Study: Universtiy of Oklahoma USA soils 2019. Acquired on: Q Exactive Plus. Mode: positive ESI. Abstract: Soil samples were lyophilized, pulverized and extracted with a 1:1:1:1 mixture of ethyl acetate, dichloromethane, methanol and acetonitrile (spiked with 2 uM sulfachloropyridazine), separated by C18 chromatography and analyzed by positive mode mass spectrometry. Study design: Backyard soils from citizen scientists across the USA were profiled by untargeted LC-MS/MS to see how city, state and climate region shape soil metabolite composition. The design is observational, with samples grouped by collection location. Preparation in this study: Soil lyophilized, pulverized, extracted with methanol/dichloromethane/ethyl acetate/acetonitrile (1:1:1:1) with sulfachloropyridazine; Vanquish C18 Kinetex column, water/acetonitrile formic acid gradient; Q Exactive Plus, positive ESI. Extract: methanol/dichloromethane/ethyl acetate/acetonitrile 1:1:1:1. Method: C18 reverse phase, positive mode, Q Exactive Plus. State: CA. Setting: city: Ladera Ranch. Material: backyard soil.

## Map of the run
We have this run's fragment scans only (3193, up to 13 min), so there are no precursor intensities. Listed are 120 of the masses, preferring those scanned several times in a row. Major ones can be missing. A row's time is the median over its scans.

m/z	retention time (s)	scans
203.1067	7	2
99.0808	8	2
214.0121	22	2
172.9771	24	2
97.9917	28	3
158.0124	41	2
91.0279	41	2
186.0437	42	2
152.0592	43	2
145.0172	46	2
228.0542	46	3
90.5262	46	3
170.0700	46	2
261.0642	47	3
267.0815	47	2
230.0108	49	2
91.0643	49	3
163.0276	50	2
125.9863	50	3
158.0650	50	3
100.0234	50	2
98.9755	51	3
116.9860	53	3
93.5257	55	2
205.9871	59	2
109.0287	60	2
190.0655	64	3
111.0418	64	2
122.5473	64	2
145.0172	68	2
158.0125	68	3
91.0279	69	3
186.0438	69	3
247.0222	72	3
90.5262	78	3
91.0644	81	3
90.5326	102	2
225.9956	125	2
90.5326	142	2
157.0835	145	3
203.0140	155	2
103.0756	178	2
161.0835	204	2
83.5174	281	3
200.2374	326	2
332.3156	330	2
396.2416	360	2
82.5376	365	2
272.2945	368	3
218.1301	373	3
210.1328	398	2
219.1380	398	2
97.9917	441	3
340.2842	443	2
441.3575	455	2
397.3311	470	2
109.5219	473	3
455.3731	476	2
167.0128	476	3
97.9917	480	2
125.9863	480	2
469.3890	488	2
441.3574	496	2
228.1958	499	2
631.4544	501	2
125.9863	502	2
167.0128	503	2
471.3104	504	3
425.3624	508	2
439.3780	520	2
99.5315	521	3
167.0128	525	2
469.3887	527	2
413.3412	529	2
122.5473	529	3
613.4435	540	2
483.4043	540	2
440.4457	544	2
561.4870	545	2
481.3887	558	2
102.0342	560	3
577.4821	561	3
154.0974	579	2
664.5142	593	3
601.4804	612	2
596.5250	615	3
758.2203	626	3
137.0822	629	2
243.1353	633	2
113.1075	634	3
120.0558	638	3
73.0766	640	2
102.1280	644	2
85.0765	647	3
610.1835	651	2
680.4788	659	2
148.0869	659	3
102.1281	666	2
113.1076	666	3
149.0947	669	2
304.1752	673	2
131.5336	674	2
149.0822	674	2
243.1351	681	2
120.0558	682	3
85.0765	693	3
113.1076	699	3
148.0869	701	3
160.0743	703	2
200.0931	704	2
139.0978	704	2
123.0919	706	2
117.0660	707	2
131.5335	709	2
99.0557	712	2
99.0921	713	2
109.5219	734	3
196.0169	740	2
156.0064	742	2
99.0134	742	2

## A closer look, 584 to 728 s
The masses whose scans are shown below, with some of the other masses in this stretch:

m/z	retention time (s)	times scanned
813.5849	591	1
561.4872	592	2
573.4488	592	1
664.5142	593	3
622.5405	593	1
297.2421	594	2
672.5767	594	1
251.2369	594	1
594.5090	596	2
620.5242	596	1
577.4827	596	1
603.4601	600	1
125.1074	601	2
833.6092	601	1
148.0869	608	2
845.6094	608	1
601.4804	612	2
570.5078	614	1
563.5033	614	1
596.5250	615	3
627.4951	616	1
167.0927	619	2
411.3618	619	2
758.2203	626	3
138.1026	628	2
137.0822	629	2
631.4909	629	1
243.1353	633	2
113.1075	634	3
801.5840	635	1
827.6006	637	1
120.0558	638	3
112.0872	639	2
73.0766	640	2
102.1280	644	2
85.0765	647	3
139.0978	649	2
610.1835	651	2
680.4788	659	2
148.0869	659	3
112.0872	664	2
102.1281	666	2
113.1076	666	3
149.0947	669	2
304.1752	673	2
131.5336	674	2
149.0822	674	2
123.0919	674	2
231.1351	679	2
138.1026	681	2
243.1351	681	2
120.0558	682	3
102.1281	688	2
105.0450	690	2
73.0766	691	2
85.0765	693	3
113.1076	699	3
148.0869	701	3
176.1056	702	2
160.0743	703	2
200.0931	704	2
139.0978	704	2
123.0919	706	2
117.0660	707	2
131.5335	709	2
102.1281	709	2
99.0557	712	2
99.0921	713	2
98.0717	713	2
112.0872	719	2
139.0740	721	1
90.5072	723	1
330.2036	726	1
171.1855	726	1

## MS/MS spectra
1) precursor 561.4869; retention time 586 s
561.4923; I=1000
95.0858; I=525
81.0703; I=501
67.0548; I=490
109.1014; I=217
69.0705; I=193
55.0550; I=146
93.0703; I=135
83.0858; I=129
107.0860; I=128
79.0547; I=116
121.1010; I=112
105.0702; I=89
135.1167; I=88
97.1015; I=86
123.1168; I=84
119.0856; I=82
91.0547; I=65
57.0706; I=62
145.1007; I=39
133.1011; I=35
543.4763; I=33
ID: [2M+H]+ of C18H32O2. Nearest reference: FA 18:2; the fit is partial. The chain is known only by its carbons and double bonds.
Peak assignments:
  561.4923 = C36H65O4+ precursor
  145.1007 = C11H13+
  135.1167 = C10H15+
  133.1011 = C10H13+
  123.1168 = C9H15+
  121.1010 = C9H13+
  119.0856 = C9H11+
  109.1014 = C8H13+
  107.0860 = C8H11+
  105.0702 = C8H9+
  97.1015 = C7H13+
  95.0858 = C7H11+
  93.0703 = C7H9+
  91.0547 = C7H7+
  83.0858 = C6H11+
  81.0703 = C6H9+
  79.0547 = C6H7+

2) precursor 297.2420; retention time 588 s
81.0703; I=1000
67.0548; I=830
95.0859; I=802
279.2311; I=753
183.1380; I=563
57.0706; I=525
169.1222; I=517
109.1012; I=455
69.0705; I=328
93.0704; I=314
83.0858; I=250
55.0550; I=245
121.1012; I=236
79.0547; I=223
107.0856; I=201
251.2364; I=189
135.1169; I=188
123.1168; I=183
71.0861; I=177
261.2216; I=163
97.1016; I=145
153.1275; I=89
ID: Composition C18H33O3+; not identified further.
Peak assignments:
  261.2216 = C18H29O+ (loss of 2 H2O)
  183.1380 = C11H19O2+
  169.1222 = C10H17O2+
  153.1275 = C10H17O+
  135.1169 = C10H15+
  123.1168 = C9H15+
  121.1012 = C9H13+
  109.1012 = C8H13+
  107.0856 = C8H11+
  97.1016 = C7H13+
  95.0859 = C7H11+
  93.0704 = C7H9+
  83.0858 = C6H11+
  81.0703 = C6H9+
  79.0547 = C6H7+
  71.0861 = C5H11+
  69.0705 = C5H9+
  67.0548 = C5H7+
  57.0706 = C4H9+
  55.0550 = C4H7+

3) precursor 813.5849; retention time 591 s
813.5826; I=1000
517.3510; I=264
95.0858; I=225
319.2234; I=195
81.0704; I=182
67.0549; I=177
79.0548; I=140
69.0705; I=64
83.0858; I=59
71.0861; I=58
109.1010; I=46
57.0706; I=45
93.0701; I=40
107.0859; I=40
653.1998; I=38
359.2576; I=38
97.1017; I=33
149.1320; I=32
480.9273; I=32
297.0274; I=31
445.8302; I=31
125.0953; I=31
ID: Small ions: 109.1010 C8H13+, 107.0859 C8H11+, 97.1017 C7H13+, 95.0858 C7H11+, 93.0701 C7H9+, 83.0858 C6H11+, 81.0704 C6H9+, 79.0548 C6H7+, 71.0861 C5H11+, 69.0705 C5H9+, 67.0549 C5H7+. No formula scored well. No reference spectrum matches.

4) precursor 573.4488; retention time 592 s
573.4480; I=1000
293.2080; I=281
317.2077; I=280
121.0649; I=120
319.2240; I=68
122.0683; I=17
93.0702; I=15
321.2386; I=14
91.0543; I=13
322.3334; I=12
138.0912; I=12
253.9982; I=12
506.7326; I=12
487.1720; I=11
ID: Small ions: 121.0649 C8H9O+, 93.0702 C7H9+. Formula candidates: C31H61N2O7+ 0.14. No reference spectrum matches.

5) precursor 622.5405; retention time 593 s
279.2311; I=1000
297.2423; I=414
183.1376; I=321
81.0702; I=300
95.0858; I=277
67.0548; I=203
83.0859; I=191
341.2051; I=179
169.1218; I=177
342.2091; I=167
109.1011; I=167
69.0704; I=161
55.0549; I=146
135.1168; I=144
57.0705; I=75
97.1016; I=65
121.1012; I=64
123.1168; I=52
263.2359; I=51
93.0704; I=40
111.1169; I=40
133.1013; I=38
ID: Small ions: 135.1168 C10H15+, 123.1168 C9H15+, 121.1012 C9H13+, 109.1011 C8H13+, 97.1016 C7H13+, 95.0858 C7H11+, 83.0859 C6H11+, 81.0702 C6H9+, 69.0704 C5H9+, 67.0548 C5H7+, 57.0705 C4H9+, 55.0549 C4H7+. No formula scored well. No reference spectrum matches.

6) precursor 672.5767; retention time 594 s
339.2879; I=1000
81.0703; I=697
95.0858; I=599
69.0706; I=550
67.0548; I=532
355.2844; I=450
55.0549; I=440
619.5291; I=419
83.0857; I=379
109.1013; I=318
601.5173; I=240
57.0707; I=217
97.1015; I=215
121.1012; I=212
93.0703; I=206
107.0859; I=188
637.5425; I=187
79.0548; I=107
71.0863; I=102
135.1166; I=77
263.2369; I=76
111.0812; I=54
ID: Composition C39H78NO7+; not identified further. Likely class: Glycerolipids.
Peak assignments:
  637.5425 = C39H73O6+ (loss of H2O + NH3)
  619.5291 = C39H71O5+ (loss of 2 H2O + NH3)
  355.2844 = C21H39O4+
  263.2369 = C18H31O+
  135.1166 = C10H15+
  121.1012 = C9H13+
  111.0812 = C7H11O+
  109.1013 = C8H13+
  107.0859 = C8H11+
  97.1015 = C7H13+
  95.0858 = C7H11+
  93.0703 = C7H9+
  83.0857 = C6H11+
  81.0703 = C6H9+
  79.0548 = C6H7+
  71.0863 = C5H11+
  69.0706 = C5H9+
  67.0548 = C5H7+
  57.0707 = C4H9+
  55.0549 = C4H7+

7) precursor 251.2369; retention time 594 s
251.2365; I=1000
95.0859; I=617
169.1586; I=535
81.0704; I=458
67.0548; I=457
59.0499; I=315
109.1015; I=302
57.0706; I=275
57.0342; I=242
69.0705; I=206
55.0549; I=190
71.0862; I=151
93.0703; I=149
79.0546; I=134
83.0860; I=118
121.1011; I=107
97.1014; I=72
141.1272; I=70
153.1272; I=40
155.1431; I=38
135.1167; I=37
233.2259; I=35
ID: Composition C17H31O+; not identified further.
Peak assignments:
  251.2365 = C17H31O+ precursor
  233.2259 = C17H29+ (loss of H2O)
  169.1586 = C11H21O+ (loss of C6H10)
  155.1431 = C10H19O+ (loss of C7H12)
  153.1272 = C10H17O+ (loss of C7H14)
  141.1272 = C9H17O+
  135.1167 = C10H15+
  121.1011 = C9H13+
  109.1015 = C8H13+
  97.1014 = C7H13+
  95.0859 = C7H11+
  93.0703 = C7H9+
  83.0860 = C6H11+
  81.0704 = C6H9+
  79.0546 = C6H7+
  71.0862 = C5H11+
  69.0705 = C5H9+
  67.0548 = C5H7+
  59.0499 = C3H7O+
  57.0706 = C4H9+
  57.0342 = C3H5O+
  55.0549 = C4H7+

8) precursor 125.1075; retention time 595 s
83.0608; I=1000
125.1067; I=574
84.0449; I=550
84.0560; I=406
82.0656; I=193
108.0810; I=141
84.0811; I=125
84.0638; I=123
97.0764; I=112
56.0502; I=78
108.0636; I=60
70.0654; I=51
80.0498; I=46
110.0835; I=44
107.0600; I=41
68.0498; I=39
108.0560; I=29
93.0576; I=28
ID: Composition C7H13N2+; not identified further.
Peak assignments:
  125.1067 = C7H13N2+ precursor
  108.0810 = C7H10N+ (loss of NH3)
  97.0764 = C5H9N2+ (loss of C2H4)
  84.0811 = C5H10N+ (loss of C2H3N)
  83.0608 = C4H7N2+ (loss of C3H6)
  82.0656 = C5H8N+ (loss of C2H5N)
  80.0498 = C5H6N+ (loss of C2H7N)
  70.0654 = C4H8N+ (loss of C3H5N)
  56.0502 = C3H6N+ (loss of C4H7N)

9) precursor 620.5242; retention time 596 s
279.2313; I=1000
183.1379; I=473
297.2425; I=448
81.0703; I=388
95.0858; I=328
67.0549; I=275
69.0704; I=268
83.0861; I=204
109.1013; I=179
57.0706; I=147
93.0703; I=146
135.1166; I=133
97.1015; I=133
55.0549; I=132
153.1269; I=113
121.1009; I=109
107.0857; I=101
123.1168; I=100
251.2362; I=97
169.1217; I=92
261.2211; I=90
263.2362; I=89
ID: Composition C38H70NO5+; not identified further.
Peak assignments:
  297.2425 = C18H33O3+
  261.2211 = C18H29O+
  183.1379 = C11H19O2+
  169.1217 = C10H17O2+
  153.1269 = C10H17O+
  135.1166 = C10H15+
  123.1168 = C9H15+
  121.1009 = C9H13+
  109.1013 = C8H13+
  107.0857 = C8H11+
  97.1015 = C7H13+
  95.0858 = C7H11+
  93.0703 = C7H9+
  83.0861 = C6H11+
  81.0703 = C6H9+
  69.0704 = C5H9+
  67.0549 = C5H7+
  57.0706 = C4H9+
  55.0549 = C4H7+

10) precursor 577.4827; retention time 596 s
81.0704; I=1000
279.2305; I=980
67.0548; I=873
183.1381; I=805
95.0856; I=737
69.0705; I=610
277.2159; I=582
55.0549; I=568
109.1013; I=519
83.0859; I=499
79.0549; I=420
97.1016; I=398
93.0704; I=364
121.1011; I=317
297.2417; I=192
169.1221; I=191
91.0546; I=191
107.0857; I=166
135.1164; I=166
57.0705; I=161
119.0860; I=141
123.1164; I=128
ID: Tentative composition C36H65O5+. The call may need more than this one scan.
Peak assignments:
  277.2159 = C18H29O2+
  183.1381 = C11H19O2+
  169.1221 = C10H17O2+
  135.1164 = C10H15+
  123.1164 = C9H15+
  121.1011 = C9H13+
  119.0860 = C9H11+
  109.1013 = C8H13+
  107.0857 = C8H11+
  97.1016 = C7H13+
  95.0856 = C7H11+
  93.0704 = C7H9+
  91.0546 = C7H7+
  83.0859 = C6H11+
  81.0704 = C6H9+
  79.0549 = C6H7+
  69.0705 = C5H9+
  67.0548 = C5H7+
  57.0705 = C4H9+
  55.0549 = C4H7+

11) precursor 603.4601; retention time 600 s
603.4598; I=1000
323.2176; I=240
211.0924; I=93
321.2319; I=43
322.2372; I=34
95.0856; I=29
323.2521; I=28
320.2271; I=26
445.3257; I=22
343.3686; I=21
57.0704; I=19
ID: Small ions: 95.0856 C7H11+, 57.0704 C4H9+. No formula scored well. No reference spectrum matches.

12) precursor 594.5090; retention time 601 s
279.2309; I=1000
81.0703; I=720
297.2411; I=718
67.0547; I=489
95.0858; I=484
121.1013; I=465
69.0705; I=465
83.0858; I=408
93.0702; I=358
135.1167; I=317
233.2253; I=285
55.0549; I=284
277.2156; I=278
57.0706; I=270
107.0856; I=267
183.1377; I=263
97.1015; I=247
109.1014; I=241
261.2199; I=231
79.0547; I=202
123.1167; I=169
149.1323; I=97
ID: Ion C36H68NO5+, likely [M+NH4]+ of C36H64O5; structure open. Likely class: Fatty Acyls.
Peak assignments:
  183.1377 = C11H19O2+
  149.1323 = C11H17+
  135.1167 = C10H15+
  123.1167 = C9H15+
  121.1013 = C9H13+
  109.1014 = C8H13+
  107.0856 = C8H11+
  97.1015 = C7H13+
  95.0858 = C7H11+
  93.0702 = C7H9+
  83.0858 = C6H11+
  81.0703 = C6H9+
  79.0547 = C6H7+
  69.0705 = C5H9+
  67.0547 = C5H7+
  57.0706 = C4H9+
  55.0549 = C4H7+

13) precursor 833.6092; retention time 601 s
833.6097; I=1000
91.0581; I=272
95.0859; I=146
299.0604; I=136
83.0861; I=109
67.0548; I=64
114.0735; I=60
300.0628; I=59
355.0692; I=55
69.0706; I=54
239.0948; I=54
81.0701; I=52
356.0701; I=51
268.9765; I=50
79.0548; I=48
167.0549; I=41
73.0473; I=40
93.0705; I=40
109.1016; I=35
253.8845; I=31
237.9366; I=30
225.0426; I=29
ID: Small ions: 109.1016 C8H13+, 95.0859 C7H11+, 93.0705 C7H9+, 83.0861 C6H11+, 81.0701 C6H9+, 79.0548 C6H7+, 69.0706 C5H9+, 67.0548 C5H7+. No formula scored well. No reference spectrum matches.

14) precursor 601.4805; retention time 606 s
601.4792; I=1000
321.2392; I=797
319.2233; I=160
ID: Tentative composition C36H66NaO5+.

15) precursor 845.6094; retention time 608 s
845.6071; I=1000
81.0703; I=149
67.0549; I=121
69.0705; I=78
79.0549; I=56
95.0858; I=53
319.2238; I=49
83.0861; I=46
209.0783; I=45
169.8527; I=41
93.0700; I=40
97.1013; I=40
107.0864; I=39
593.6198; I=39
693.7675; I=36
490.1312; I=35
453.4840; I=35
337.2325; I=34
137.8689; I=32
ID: Small ions: 97.1013 C7H13+, 95.0858 C7H11+, 93.0700 C7H9+, 83.0861 C6H11+, 81.0703 C6H9+, 79.0549 C6H7+, 69.0705 C5H9+, 67.0549 C5H7+. No formula scored well. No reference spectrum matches.

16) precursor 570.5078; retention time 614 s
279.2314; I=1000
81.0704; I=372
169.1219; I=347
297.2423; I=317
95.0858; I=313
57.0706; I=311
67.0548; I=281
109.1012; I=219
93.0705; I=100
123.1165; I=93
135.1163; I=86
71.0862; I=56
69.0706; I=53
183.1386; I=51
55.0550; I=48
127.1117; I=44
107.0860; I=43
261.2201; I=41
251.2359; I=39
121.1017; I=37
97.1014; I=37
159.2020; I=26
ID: Tentative composition C34H68NO5+.
Peak assignments:
  297.2423 = C18H33O3+
  279.2314 = C18H31O2+
  183.1386 = C11H19O2+
  169.1219 = C10H17O2+
  135.1163 = C10H15+
  127.1117 = C8H15O+
  123.1165 = C9H15+
  109.1012 = C8H13+
  107.0860 = C8H11+
  95.0858 = C7H11+
  93.0705 = C7H9+
  81.0704 = C6H9+
  71.0862 = C5H11+
  69.0706 = C5H9+
  67.0548 = C5H7+
  57.0706 = C4H9+
  55.0550 = C4H7+

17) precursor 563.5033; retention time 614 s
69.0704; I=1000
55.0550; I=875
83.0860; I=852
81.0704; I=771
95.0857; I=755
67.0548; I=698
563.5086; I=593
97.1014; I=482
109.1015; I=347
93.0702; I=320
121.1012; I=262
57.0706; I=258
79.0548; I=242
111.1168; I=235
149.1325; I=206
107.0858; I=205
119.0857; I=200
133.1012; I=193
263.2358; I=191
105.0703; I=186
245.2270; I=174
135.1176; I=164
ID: Small ions: 149.1325 C11H17+, 135.1176 C10H15+, 133.1012 C10H13+, 121.1012 C9H13+, 119.0857 C9H11+, 111.1168 C8H15+, 109.1015 C8H13+, 107.0858 C8H11+, 105.0703 C8H9+, 97.1014 C7H13+, 95.0857 C7H11+, 93.0702 C7H9+, 83.0860 C6H11+, 81.0704 C6H9+, 79.0548 C6H7+, 69.0704 C5H9+, 67.0548 C5H7+. No formula scored well. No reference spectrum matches.

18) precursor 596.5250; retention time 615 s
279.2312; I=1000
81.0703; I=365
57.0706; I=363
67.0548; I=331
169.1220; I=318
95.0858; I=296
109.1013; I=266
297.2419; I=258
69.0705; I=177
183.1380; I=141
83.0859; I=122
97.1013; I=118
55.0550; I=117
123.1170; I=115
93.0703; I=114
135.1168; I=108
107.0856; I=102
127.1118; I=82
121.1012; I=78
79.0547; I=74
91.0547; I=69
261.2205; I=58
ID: Ion C36H70NO5+, likely [M+NH4]+ of C36H66O5; structure open.
Peak assignments:
  183.1380 = C11H19O2+
  169.1220 = C10H17O2+
  135.1168 = C10H15+
  127.1118 = C8H15O+
  123.1170 = C9H15+
  121.1012 = C9H13+
  109.1013 = C8H13+
  107.0856 = C8H11+
  97.1013 = C7H13+
  95.0858 = C7H11+
  93.0703 = C7H9+
  91.0547 = C7H7+
  83.0859 = C6H11+
  81.0703 = C6H9+
  79.0547 = C6H7+
  69.0705 = C5H9+
  67.0548 = C5H7+
  57.0706 = C4H9+
  55.0550 = C4H7+

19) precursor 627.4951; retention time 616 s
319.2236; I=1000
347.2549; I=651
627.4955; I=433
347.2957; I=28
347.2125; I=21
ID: Formula candidates: C35H67N2O7+ 0.30. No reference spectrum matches.

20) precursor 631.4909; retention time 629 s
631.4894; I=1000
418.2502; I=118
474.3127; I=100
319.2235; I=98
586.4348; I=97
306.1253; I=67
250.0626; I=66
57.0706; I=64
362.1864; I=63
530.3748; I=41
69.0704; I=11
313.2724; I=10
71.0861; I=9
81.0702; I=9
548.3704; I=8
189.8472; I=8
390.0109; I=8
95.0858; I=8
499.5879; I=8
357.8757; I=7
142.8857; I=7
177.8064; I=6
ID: Mass differences fit C2H7N to 586.4348. Small ions: 95.0858 C7H11+, 81.0702 C6H9+, 71.0861 C5H11+, 69.0704 C5H9+, 57.0706 C4H9+. No formula scored well. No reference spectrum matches.

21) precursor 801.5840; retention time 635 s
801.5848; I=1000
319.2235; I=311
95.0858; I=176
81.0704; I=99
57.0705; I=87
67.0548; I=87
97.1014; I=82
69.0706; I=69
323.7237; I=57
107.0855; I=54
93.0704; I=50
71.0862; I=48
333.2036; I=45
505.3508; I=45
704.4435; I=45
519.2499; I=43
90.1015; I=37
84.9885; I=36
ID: Small ions: 107.0855 C8H11+, 97.1014 C7H13+, 95.0858 C7H11+, 93.0704 C7H9+, 81.0704 C6H9+, 71.0862 C5H11+, 69.0706 C5H9+, 67.0548 C5H7+, 57.0705 C4H9+. No formula scored well. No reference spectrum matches.

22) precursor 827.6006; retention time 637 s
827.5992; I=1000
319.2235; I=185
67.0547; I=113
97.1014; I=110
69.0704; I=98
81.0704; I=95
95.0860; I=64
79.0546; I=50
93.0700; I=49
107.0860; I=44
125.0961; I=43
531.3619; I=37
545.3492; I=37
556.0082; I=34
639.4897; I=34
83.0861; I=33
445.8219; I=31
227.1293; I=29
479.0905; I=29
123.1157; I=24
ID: Small ions: 125.0961 C8H13O+, 107.0860 C8H11+, 97.1014 C7H13+, 95.0860 C7H11+, 93.0700 C7H9+, 83.0861 C6H11+, 81.0704 C6H9+, 79.0546 C6H7+, 69.0704 C5H9+, 67.0547 C5H7+. No formula scored well. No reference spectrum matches.

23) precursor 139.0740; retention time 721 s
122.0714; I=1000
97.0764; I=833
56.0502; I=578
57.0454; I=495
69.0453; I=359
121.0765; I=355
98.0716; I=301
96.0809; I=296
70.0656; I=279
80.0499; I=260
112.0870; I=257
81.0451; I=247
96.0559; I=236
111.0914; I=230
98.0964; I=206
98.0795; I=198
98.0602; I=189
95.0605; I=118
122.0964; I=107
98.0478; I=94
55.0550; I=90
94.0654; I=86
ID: Small ions: 122.0714 C6H8N3+, 98.0716 C4H8N3+, 98.0602 C5H8NO+, 97.0764 C5H9N2+, 96.0559 C4H6N3+, 95.0605 C5H7N2+, 94.0654 C6H8N+, 81.0451 C4H5N2+, 80.0499 C5H6N+, 70.0656 C4H8N+, 69.0453 C3H5N2+. Often a marker: 70.0656 (proline immonium); isomers are possible. No formula scored well. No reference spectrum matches.

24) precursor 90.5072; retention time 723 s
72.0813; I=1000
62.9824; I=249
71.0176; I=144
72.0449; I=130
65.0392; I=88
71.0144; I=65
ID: No formula scored well. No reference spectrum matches.

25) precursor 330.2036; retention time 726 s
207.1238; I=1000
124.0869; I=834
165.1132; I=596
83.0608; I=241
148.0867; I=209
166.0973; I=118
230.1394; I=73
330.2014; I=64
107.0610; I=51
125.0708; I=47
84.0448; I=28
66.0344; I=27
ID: Tentative composition C16H24N7O+. Another ion of the same compound would help confirm this.
Peak assignments:
  330.2014 = C16H24N7O+ precursor
  207.1238 = C10H15N4O+
  166.0973 = C8H12N3O+
  165.1132 = C8H13N4+
  148.0867 = C8H10N3+
  125.0708 = C6H9N2O+
  124.0869 = C6H10N3+
  107.0610 = C6H7N2+
  83.0608 = C4H7N2+

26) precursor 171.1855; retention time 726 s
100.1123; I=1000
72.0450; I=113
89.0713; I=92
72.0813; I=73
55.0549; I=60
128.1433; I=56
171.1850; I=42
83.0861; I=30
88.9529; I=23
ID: Ion C10H23N2+, likely [M+H]+ of C10H22N2; structure open.
Peak assignments:
  171.1850 = C10H23N2+ precursor
  128.1433 = C8H18N+ (loss of C2H5N)
  100.1123 = C6H14N+ (loss of C4H9N)
  72.0813 = C4H10N+ (loss of C6H13N)
  55.0549 = C4H7+

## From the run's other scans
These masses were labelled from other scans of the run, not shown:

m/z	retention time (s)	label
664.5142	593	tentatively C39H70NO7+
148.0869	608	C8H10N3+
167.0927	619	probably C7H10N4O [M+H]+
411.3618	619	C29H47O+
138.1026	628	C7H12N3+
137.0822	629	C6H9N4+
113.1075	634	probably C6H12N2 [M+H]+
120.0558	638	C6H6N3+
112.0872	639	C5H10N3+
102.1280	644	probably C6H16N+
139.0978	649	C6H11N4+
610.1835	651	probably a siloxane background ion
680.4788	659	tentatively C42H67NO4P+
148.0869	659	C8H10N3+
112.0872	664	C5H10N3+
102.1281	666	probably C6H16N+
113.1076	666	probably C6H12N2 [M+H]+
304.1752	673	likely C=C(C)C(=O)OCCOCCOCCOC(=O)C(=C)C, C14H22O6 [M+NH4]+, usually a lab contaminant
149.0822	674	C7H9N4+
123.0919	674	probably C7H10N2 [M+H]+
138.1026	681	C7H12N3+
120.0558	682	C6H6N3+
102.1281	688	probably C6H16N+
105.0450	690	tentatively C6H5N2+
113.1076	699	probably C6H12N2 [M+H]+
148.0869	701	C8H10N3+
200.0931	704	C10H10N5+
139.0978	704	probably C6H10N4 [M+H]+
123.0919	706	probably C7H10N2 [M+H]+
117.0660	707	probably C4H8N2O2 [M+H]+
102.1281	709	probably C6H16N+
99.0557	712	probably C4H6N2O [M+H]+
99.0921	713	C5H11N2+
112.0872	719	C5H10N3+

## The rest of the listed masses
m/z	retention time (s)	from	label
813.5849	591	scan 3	not assigned
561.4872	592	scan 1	tentatively FA 18:2 or an isomer, C18H32O2 [2M+H]+
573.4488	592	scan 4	not assigned
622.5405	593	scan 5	not assigned
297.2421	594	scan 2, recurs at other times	C18H33O3+ (perhaps background, or a peak's tail)
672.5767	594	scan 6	C39H78NO7+
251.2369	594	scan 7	C17H31O+
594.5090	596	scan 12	probably C36H64O5 [M+NH4]+
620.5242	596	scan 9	C38H70NO5+
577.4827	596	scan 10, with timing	probably [M+H]+ of the molecule that gives 594.5090 (C36H64O5)
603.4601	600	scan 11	not assigned
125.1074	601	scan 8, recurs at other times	C7H13N2+ (perhaps background, or a peak's tail)
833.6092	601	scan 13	not assigned
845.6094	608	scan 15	not assigned
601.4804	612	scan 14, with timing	probably [M+Na]+ of the molecule that gives 596.5250 (C36H66O5)
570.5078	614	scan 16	tentatively C34H68NO5+
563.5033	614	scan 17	not assigned
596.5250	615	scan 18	probably C36H66O5 [M+NH4]+
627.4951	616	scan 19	not assigned
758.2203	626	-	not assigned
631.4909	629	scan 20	not assigned
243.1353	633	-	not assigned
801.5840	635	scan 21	not assigned
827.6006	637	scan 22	not assigned
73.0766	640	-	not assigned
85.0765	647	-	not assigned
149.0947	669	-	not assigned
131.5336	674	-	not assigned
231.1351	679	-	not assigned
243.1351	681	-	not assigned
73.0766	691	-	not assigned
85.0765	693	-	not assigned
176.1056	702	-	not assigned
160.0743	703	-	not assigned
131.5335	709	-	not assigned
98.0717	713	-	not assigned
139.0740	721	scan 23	not assigned
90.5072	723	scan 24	not assigned
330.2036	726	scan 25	tentatively C16H24N7O+
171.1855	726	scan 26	probably C10H22N2 [M+H]+

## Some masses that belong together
- At 596 s, 2 masses probably come from one molecule, C36H64O5: 594.5090 [M+NH4]+ and 577.4827 [M+H]+.
- At 615 s, 2 masses probably come from one molecule, C36H66O5: 596.5250 [M+NH4]+ and 601.4804 [M+Na]+.